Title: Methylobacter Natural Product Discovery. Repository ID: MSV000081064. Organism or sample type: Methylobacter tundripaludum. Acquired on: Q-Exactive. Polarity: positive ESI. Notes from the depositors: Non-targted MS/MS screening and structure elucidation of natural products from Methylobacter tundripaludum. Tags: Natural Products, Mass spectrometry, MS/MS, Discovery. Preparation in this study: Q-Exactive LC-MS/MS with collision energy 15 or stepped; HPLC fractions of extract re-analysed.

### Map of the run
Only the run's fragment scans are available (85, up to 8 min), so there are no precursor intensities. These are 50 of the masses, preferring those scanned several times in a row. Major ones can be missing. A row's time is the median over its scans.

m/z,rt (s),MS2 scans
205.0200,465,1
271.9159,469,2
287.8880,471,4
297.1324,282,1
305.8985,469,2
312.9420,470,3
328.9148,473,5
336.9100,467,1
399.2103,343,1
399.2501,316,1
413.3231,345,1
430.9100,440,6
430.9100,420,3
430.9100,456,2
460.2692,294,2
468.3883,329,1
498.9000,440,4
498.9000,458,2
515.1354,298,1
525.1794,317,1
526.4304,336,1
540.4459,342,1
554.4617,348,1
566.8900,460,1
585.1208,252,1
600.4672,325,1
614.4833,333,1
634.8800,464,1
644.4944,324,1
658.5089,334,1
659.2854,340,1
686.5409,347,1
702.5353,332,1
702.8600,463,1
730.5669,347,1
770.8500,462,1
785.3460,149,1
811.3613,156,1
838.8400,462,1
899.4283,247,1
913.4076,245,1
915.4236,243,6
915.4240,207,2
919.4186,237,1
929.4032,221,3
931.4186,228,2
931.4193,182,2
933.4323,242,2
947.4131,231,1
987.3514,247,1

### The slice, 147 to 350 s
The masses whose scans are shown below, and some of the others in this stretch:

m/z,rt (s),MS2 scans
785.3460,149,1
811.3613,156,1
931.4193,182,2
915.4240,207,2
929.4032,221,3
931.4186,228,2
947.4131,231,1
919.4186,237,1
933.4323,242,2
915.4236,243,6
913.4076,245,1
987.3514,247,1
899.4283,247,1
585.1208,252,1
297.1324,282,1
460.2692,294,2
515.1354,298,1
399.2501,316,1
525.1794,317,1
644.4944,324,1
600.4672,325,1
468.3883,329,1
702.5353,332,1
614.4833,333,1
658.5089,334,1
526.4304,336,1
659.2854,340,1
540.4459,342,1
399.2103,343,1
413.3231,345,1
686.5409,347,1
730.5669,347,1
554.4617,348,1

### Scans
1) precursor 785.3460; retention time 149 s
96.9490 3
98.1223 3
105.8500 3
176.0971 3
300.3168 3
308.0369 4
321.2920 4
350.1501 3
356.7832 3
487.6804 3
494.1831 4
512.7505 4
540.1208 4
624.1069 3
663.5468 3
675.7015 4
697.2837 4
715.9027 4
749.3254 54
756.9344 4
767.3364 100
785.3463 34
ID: Losses from the precursor: H2O to 767.3364, 2 H2O to 749.3254. Formula: undetermined. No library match.

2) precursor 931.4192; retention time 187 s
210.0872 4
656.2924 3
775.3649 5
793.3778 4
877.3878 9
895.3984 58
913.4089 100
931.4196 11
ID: Ion C46H59N8O13+, likely [M+H]+ of C46H58N8O13; structure open. This scan alone may not settle the call.
Peak assignments: m/z 931.4196 C46H59N8O13+ (precursor) | m/z 913.4089 C46H57N8O12+ loss of H2O | m/z 895.3984 C46H55N8O11+ loss of 2 H2O | m/z 877.3878 C46H53N8O10+ loss of 3 H2O

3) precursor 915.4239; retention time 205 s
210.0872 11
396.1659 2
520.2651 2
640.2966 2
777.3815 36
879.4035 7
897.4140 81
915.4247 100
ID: Ion C46H59N8O12+, likely [M+H]+ of C46H58N8O12; structure open.
Peak assignments: m/z 915.4247 C46H59N8O12+ (precursor) | m/z 897.4140 C46H57N8O11+ loss of H2O | m/z 879.4035 C46H55N8O10+ loss of 2 H2O | m/z 210.0872 C9H12N3O3+
Ranked candidates for C46H58N8O12 [M+H]+: CC(C=Cc1ccccc1)=CC=CC(C)C(O)C(O)C1NC(=O)CC(O)CNC(=O)CNC(=O)C(Cc2c[nH]c3ccccc23)NC(=O)CN(C)C(=O)CC2(O)NC(=O)CC2NC(=O)C1O: 0.15 | something else: 0.85

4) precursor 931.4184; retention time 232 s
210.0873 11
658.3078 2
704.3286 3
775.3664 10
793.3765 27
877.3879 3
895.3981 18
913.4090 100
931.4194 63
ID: Losses from the precursor: H2O to 913.4090, 2 H2O to 895.3981. Formula: undetermined. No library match.

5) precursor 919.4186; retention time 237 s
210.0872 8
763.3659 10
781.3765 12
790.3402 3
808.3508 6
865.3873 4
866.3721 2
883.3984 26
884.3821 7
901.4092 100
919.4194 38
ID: Best ion formula, uncertain: C45H59N8O13+. Another ion of the same compound would help confirm this.
Peak assignments: m/z 919.4194 C45H59N8O13+ (precursor) | m/z 901.4092 C45H57N8O12+ loss of H2O | m/z 884.3821 C45H54N7O12+ loss of H2O + NH3 | m/z 883.3984 C45H55N8O11+ loss of 2 H2O | m/z 808.3508 C39H50N7O12+ | m/z 210.0872 C9H12N3O3+

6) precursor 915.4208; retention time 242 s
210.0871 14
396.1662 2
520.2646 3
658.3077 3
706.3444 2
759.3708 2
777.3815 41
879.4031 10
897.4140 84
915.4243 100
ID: Ion C46H59N8O12+, likely [M+H]+ of C46H58N8O12; structure open.
Peak assignments: m/z 915.4243 C46H59N8O12+ (precursor) | m/z 897.4140 C46H57N8O11+ loss of H2O | m/z 879.4031 C46H55N8O10+ loss of 2 H2O | m/z 210.0871 C9H12N3O3+
Ranked candidates for C46H58N8O12 [M+H]+: CC(C=Cc1ccccc1)=CC=CC(C)C(O)C(O)C1NC(=O)CC(O)CNC(=O)CNC(=O)C(Cc2c[nH]c3ccccc23)NC(=O)CN(C)C(=O)CC2(O)NC(=O)CC2NC(=O)C1O: 0.15 | something else: 0.85

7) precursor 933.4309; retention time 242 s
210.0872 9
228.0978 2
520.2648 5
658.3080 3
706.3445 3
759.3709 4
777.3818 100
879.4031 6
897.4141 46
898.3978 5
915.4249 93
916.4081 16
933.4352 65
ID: Losses from the precursor: NH3 to 916.4081, H2O to 915.4249, 2 H2O to 897.4141. Formula: undetermined. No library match.

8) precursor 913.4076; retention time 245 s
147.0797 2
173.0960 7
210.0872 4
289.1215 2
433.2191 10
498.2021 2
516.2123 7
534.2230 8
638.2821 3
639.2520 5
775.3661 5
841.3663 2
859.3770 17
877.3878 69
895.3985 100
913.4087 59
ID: Ion C46H57N8O12+, likely [M+H]+ of C46H56N8O12; structure open. This scan alone may not settle the call.
Peak assignments: m/z 913.4087 C46H57N8O12+ (precursor) | m/z 895.3985 C46H55N8O11+ loss of H2O | m/z 877.3878 C46H53N8O10+ loss of 2 H2O | m/z 859.3770 C46H51N8O9+ loss of 3 H2O | m/z 173.0960 C12H13O+

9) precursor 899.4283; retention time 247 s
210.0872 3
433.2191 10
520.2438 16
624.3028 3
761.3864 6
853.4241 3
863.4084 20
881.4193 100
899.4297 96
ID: Best ion formula, uncertain: C46H59N8O11+.
Peak assignments: m/z 899.4297 C46H59N8O11+ (precursor) | m/z 881.4193 C46H57N8O10+ loss of H2O | m/z 863.4084 C46H55N8O9+ loss of 2 H2O

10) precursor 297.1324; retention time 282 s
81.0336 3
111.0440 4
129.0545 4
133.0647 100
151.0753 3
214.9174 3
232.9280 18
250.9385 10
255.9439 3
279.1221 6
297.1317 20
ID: Ion C15H21O6+, likely [M+H]+ of C15H20O6; structure open.
Peak assignments: m/z 297.1317 C15H21O6+ (precursor) | m/z 279.1221 C15H19O5+ loss of H2O | m/z 133.0647 C9H9O+ | m/z 129.0545 C6H9O3+ | m/z 111.0440 C6H7O2+

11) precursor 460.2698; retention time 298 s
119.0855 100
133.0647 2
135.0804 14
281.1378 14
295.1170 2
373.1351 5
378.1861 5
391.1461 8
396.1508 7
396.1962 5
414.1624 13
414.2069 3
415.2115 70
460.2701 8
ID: Best ion formula, uncertain: C26H38NO6+.
Peak assignments: m/z 460.2701 C26H38NO6+ (precursor) | m/z 415.2115 C24H31O6+ loss of C2H7N | m/z 281.1378 C15H21O5+ | m/z 135.0804 C9H11O+ | m/z 119.0855 C9H11+

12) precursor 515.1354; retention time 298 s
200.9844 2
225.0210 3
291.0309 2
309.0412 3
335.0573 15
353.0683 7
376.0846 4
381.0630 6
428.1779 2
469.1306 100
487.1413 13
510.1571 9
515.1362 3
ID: Losses from the precursor: CO to 487.1413, CH2O2 to 469.1306. Formula: undetermined. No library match.

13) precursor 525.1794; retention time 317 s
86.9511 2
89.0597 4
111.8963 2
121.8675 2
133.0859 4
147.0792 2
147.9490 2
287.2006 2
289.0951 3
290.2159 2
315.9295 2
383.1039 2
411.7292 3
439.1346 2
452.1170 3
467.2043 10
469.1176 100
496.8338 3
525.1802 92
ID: Losses from the precursor: C4H8 to 469.1176. Tentative formulas, best first: C26H29N4O6S+, score 0.32. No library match.

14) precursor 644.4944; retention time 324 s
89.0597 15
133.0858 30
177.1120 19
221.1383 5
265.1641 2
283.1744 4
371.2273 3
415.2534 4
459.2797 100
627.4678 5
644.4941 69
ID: Ion C32H70NO11+, likely [M+NH4]+ of C32H66O11; structure open. Class: Organooxygen compounds.
Peak assignments: m/z 644.4941 C32H70NO11+ (precursor) | m/z 627.4678 C32H67O11+ loss of NH3 | m/z 459.2797 C20H43O11+ | m/z 221.1383 C10H21O5+ | m/z 177.1120 C8H17O4+ | m/z 133.0858 C6H13O3+ | m/z 89.0597 C4H9O2+
Ranked candidates for C32H66O11 [M+NH4]+: CCCCCCCCCCCCOCCOCCOCCOCCOCCOCCOCCOCCOCCOCCO: 0.37 | CC(C)CC(C)CC(CC(C)C)OCCOCCOCCOCCOCCOCCOCCOCCOCCOCCO: 0.06 | CCCCCCCCCCC(C)OCCOCCOCCOCCOCCOCCOCCOCCOCCOCCO (in silico): 0.04 | something else: 0.53

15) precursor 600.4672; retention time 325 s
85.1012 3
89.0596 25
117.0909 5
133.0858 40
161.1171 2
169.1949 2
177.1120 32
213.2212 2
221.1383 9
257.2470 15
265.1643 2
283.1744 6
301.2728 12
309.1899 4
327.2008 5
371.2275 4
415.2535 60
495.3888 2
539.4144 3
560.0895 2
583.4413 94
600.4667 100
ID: [M+NH4]+ of C30H62O10; probably Polidocanol, CCCCCCCCCCCCOCCOCCOCCOCCOCCOCCOCCOCCOCCO or a near isomer. Class: Organooxygen compounds.
Peak assignments: m/z 600.4667 C30H66NO10+ (precursor) | m/z 583.4413 C30H63O10+ loss of NH3 | m/z 415.2535 C18H39O10+ | m/z 371.2275 C16H35O9+ | m/z 327.2008 C14H31O8+ | m/z 301.2728 C18H37O3+ | m/z 283.1744 C12H27O7+ | m/z 257.2470 C16H33O2+ | m/z 221.1383 C10H21O5+ | m/z 177.1120 C8H17O4+ | m/z 133.0858 C6H13O3+ | m/z 117.0909 C6H13O2+ | m/z 89.0596 C4H9O2+

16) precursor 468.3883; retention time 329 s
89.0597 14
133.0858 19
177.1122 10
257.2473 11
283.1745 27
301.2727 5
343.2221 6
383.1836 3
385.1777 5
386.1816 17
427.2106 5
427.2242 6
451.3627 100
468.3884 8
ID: Tentatively Hexaethylene glycol monododecyl ether, CCCCCCCCCCCCOCCOCCOCCOCCOCCOCCO or a related isomer (C24H50O7, [M+NH4]+). Class: Organooxygen compounds.
Peak assignments: m/z 468.3884 C24H54NO7+ (precursor) | m/z 451.3627 C24H51O7+ loss of NH3 | m/z 283.1745 C12H27O7+ | m/z 257.2473 C16H33O2+

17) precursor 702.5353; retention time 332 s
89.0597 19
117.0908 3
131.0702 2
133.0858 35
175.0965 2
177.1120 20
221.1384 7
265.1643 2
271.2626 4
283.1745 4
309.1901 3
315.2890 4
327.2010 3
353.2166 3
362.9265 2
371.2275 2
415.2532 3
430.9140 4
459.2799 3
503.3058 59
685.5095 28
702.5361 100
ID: Best ion formula, uncertain: C35H76NO12+.
Peak assignments: m/z 702.5361 C35H76NO12+ (precursor) | m/z 685.5095 C35H73O12+ loss of NH3 | m/z 503.3058 C22H47O12+ | m/z 459.2799 C20H43O11+ | m/z 415.2532 C18H39O10+ | m/z 353.2166 C16H33O8+ | m/z 327.2010 C14H31O8+ | m/z 315.2890 C19H39O3+ | m/z 309.1901 C14H29O7+ | m/z 283.1745 C12H27O7+ | m/z 271.2626 C17H35O2+ | m/z 221.1384 C10H21O5+ | m/z 177.1120 C8H17O4+ | m/z 133.0858 C6H13O3+ | m/z 117.0908 C6H13O2+ | m/z 89.0597 C4H9O2+
Ranked candidates for C35H72O12 [M+NH4]+: CCCCCCCCCCCCCOCCOCCOCCOCCOCCOCCOCCOCCOCCOCCOCCO: 0.13 | CCCCCCCCCCCC(C)OCCOCCOCCOCCOCCOCCOCCOCCOCCOCCOCCO (in silico): 0.08 | something else: 0.79

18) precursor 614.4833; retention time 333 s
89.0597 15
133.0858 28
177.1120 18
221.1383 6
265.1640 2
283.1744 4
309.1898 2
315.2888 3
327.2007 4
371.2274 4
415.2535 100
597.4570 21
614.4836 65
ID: Ion C31H68NO10+, likely [M+NH4]+ of C31H64O10; structure open.
Peak assignments: m/z 614.4836 C31H68NO10+ (precursor) | m/z 597.4570 C31H65O10+ loss of NH3 | m/z 415.2535 C18H39O10+ | m/z 371.2274 C16H35O9+ | m/z 327.2007 C14H31O8+ | m/z 221.1383 C10H21O5+ | m/z 177.1120 C8H17O4+ | m/z 133.0858 C6H13O3+ | m/z 89.0597 C4H9O2+
Ranked candidates for C31H64O10 [M+NH4]+: CCCCCCCCCCCCCOCCOCCOCCOCCOCCOCCOCCOCCOCCO: 0.05 | CCCCCCCC(CCCCC)OCCOCCOCCOCCOCCOCCOCCOCCOCCO: 0.05 | CCCCCCCCCCCC(C)OCCOCCOCCOCCOCCOCCOCCOCCOCCO (in silico): 0.03 | something else: 0.87

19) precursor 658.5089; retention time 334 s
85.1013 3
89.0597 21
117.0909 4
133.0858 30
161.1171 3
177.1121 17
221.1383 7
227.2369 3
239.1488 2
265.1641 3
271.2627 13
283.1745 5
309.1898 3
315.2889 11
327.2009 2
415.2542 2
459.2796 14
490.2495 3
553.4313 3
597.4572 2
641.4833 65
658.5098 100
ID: Tentatively C13-Alcohol-10-ethoxylate, CCCCCCCCCCCCCOCCOCCOCCOCCOCCOCCOCCOCCOCCOCCO or a related isomer (C33H68O11, [M+NH4]+). Class: Organooxygen compounds.
Peak assignments: m/z 658.5098 C33H72NO11+ (precursor) | m/z 641.4833 C33H69O11+ loss of NH3 | m/z 553.4313 C29H61O9+ | m/z 459.2796 C20H43O11+ | m/z 315.2889 C19H39O3+ | m/z 309.1898 C14H29O7+ | m/z 283.1745 C12H27O7+ | m/z 271.2627 C17H35O2+ | m/z 265.1641 C12H25O6+ | m/z 221.1383 C10H21O5+ | m/z 177.1121 C8H17O4+ | m/z 161.1171 C8H17O3+ | m/z 133.0858 C6H13O3+ | m/z 117.0909 C6H13O2+ | m/z 89.0597 C4H9O2+ | m/z 85.1013 C6H13+
Ranked candidates for C33H68O11 [M+NH4]+: C13-Alcohol-10-ethoxylate, CCCCCCCCCCCCCOCCOCCOCCOCCOCCOCCOCCOCCOCCOCCO: 0.40 | CC(C)CCCCCCCCCCOCCOCCOCCOCCOCCOCCOCCOCCOCCOCCO: 0.07 | something else: 0.53

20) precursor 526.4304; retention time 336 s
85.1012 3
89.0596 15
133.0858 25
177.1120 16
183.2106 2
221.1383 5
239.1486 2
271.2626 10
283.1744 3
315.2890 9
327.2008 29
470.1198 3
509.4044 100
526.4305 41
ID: Ion C27H60NO8+, likely [M+NH4]+ of C27H56O8; structure open. Class: Organooxygen compounds.
Peak assignments: m/z 526.4305 C27H60NO8+ (precursor) | m/z 509.4044 C27H57O8+ loss of NH3 | m/z 327.2008 C14H31O8+ | m/z 271.2626 C17H35O2+
Ranked candidates for C27H56O8 [M+NH4]+: CCCCCCCCCCCCCOCCOCCOCCOCCOCCOCCOCCO: 0.23 | CC(C)CCCCCCCCCCOCCOCCOCCOCCOCCOCCOCCO: 0.16 | something else: 0.61

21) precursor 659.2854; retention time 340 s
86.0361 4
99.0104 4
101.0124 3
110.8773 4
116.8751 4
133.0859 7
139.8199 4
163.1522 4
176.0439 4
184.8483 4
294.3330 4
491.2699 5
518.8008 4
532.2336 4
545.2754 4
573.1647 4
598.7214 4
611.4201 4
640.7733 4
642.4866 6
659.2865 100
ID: Best ion formula, uncertain: C33H50NaO8P2+. Another ion of the same compound would help confirm this.

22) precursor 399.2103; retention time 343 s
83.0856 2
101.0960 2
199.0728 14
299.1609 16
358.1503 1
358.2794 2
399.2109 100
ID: Low-mass fragments fit 83.0856 C6H11+. Tentative formulas, best first: C17H32N2NaO7+, score 0.12. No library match.

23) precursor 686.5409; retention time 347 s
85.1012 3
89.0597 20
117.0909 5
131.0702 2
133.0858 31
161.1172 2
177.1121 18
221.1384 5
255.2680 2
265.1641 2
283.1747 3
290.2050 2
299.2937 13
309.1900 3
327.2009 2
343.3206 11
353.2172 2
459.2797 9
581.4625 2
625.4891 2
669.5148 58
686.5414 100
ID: Tentatively CCCCCCCCCCCCCCCOCCOCCOCCOCCOCCOCCOCCOCCOCCOCCO or a related isomer (C35H72O11, [M+NH4]+). Class: Organooxygen compounds.
Peak assignments: m/z 686.5414 C35H76NO11+ (precursor) | m/z 669.5148 C35H73O11+ loss of NH3 | m/z 459.2797 C20H43O11+ | m/z 343.3206 C21H43O3+ | m/z 327.2009 C14H31O8+ | m/z 309.1900 C14H29O7+ | m/z 299.2937 C19H39O2+ | m/z 283.1747 C12H27O7+ | m/z 221.1384 C10H21O5+ | m/z 177.1121 C8H17O4+ | m/z 133.0858 C6H13O3+ | m/z 117.0909 C6H13O2+ | m/z 89.0597 C4H9O2+ | m/z 85.1012 C6H13+

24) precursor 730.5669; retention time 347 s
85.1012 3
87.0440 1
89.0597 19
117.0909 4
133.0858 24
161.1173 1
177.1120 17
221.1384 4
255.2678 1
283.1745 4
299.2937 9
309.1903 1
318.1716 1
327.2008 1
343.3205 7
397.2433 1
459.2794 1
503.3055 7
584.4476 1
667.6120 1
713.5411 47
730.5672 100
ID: Tentatively CCCCCCCCCCCCCCCOCCOCCOCCOCCOCCOCCOCCOCCOCCOCCOCCO or a related isomer (C37H76O12, [M+NH4]+). Class: Organooxygen compounds.
Peak assignments: m/z 730.5672 C37H80NO12+ (precursor) | m/z 713.5411 C37H77O12+ loss of NH3 | m/z 503.3055 C22H47O12+ | m/z 343.3205 C21H43O3+ | m/z 299.2937 C19H39O2+ | m/z 283.1745 C12H27O7+ | m/z 221.1384 C10H21O5+ | m/z 177.1120 C8H17O4+ | m/z 133.0858 C6H13O3+ | m/z 117.0909 C6H13O2+ | m/z 89.0597 C4H9O2+ | m/z 85.1012 C6H13+
Ranked candidates for C37H76O12 [M+NH4]+: CCCCCCCCCCCCCCCOCCOCCOCCOCCOCCOCCOCCOCCOCCOCCOCCO: 0.41 | something else: 0.59

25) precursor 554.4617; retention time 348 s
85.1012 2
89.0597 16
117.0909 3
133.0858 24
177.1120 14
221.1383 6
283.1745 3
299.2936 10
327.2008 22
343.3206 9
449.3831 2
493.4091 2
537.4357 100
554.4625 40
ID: Tentatively CCCCCCCCCCCCCCCOCCOCCOCCOCCOCCOCCOCCO or a related isomer (C29H60O8, [M+NH4]+). Class: Organooxygen compounds.
Peak assignments: m/z 554.4625 C29H64NO8+ (precursor) | m/z 537.4357 C29H61O8+ loss of NH3 | m/z 327.2008 C14H31O8+ | m/z 299.2936 C19H39O2+

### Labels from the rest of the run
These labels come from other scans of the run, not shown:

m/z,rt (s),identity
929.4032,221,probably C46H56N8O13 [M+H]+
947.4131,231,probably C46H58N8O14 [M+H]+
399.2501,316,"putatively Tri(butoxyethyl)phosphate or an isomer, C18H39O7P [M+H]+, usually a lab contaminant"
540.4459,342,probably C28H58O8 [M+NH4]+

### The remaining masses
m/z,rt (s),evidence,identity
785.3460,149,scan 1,unknown
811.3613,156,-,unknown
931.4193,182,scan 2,probably C46H58N8O13 [M+H]+
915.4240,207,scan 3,probably C46H58N8O12 [M+H]+
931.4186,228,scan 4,unknown
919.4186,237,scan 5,tentatively C45H59N8O13+
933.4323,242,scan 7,unknown
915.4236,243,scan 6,probably C46H58N8O12 [M+H]+
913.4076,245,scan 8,probably C46H56N8O12 [M+H]+
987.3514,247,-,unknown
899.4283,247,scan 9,tentatively C46H59N8O11+
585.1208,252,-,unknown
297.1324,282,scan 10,probably C15H20O6 [M+H]+
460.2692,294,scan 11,tentatively C26H38NO6+
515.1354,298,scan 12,unknown
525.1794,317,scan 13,unknown
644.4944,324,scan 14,probably C32H66O11 [M+NH4]+
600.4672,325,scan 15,"likely Polidocanol or an isomer, C30H62O10 [M+NH4]+, usually a lab contaminant"
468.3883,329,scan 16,"tentatively Hexaethylene glycol monododecyl ether or an isomer, C24H50O7 [M+NH4]+, usually a lab contaminant"
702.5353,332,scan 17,tentatively C35H76NO12+
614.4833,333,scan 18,probably C31H64O10 [M+NH4]+
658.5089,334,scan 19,"tentatively C13-Alcohol-10-ethoxylate or an isomer, C33H68O11 [M+NH4]+, usually a lab contaminant"
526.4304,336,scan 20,probably C27H56O8 [M+NH4]+
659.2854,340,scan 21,tentatively C33H50NaO8P2+
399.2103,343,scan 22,unknown
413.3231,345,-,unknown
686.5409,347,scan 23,"tentatively CCCCCCCCCCCCCCCOCCOCCOCCOCCOCCOCCOCCOCCOCCOCCO or an isomer, C35H72O11 [M+NH4]+, usually a lab contaminant"
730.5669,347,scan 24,"tentatively CCCCCCCCCCCCCCCOCCOCCOCCOCCOCCOCCOCCOCCOCCOCCOCCO or an isomer, C37H76O12 [M+NH4]+, usually a lab contaminant"
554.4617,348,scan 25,"tentatively CCCCCCCCCCCCCCCOCCOCCOCCOCCOCCOCCOCCO or an isomer, C29H60O8 [M+NH4]+, usually a lab contaminant"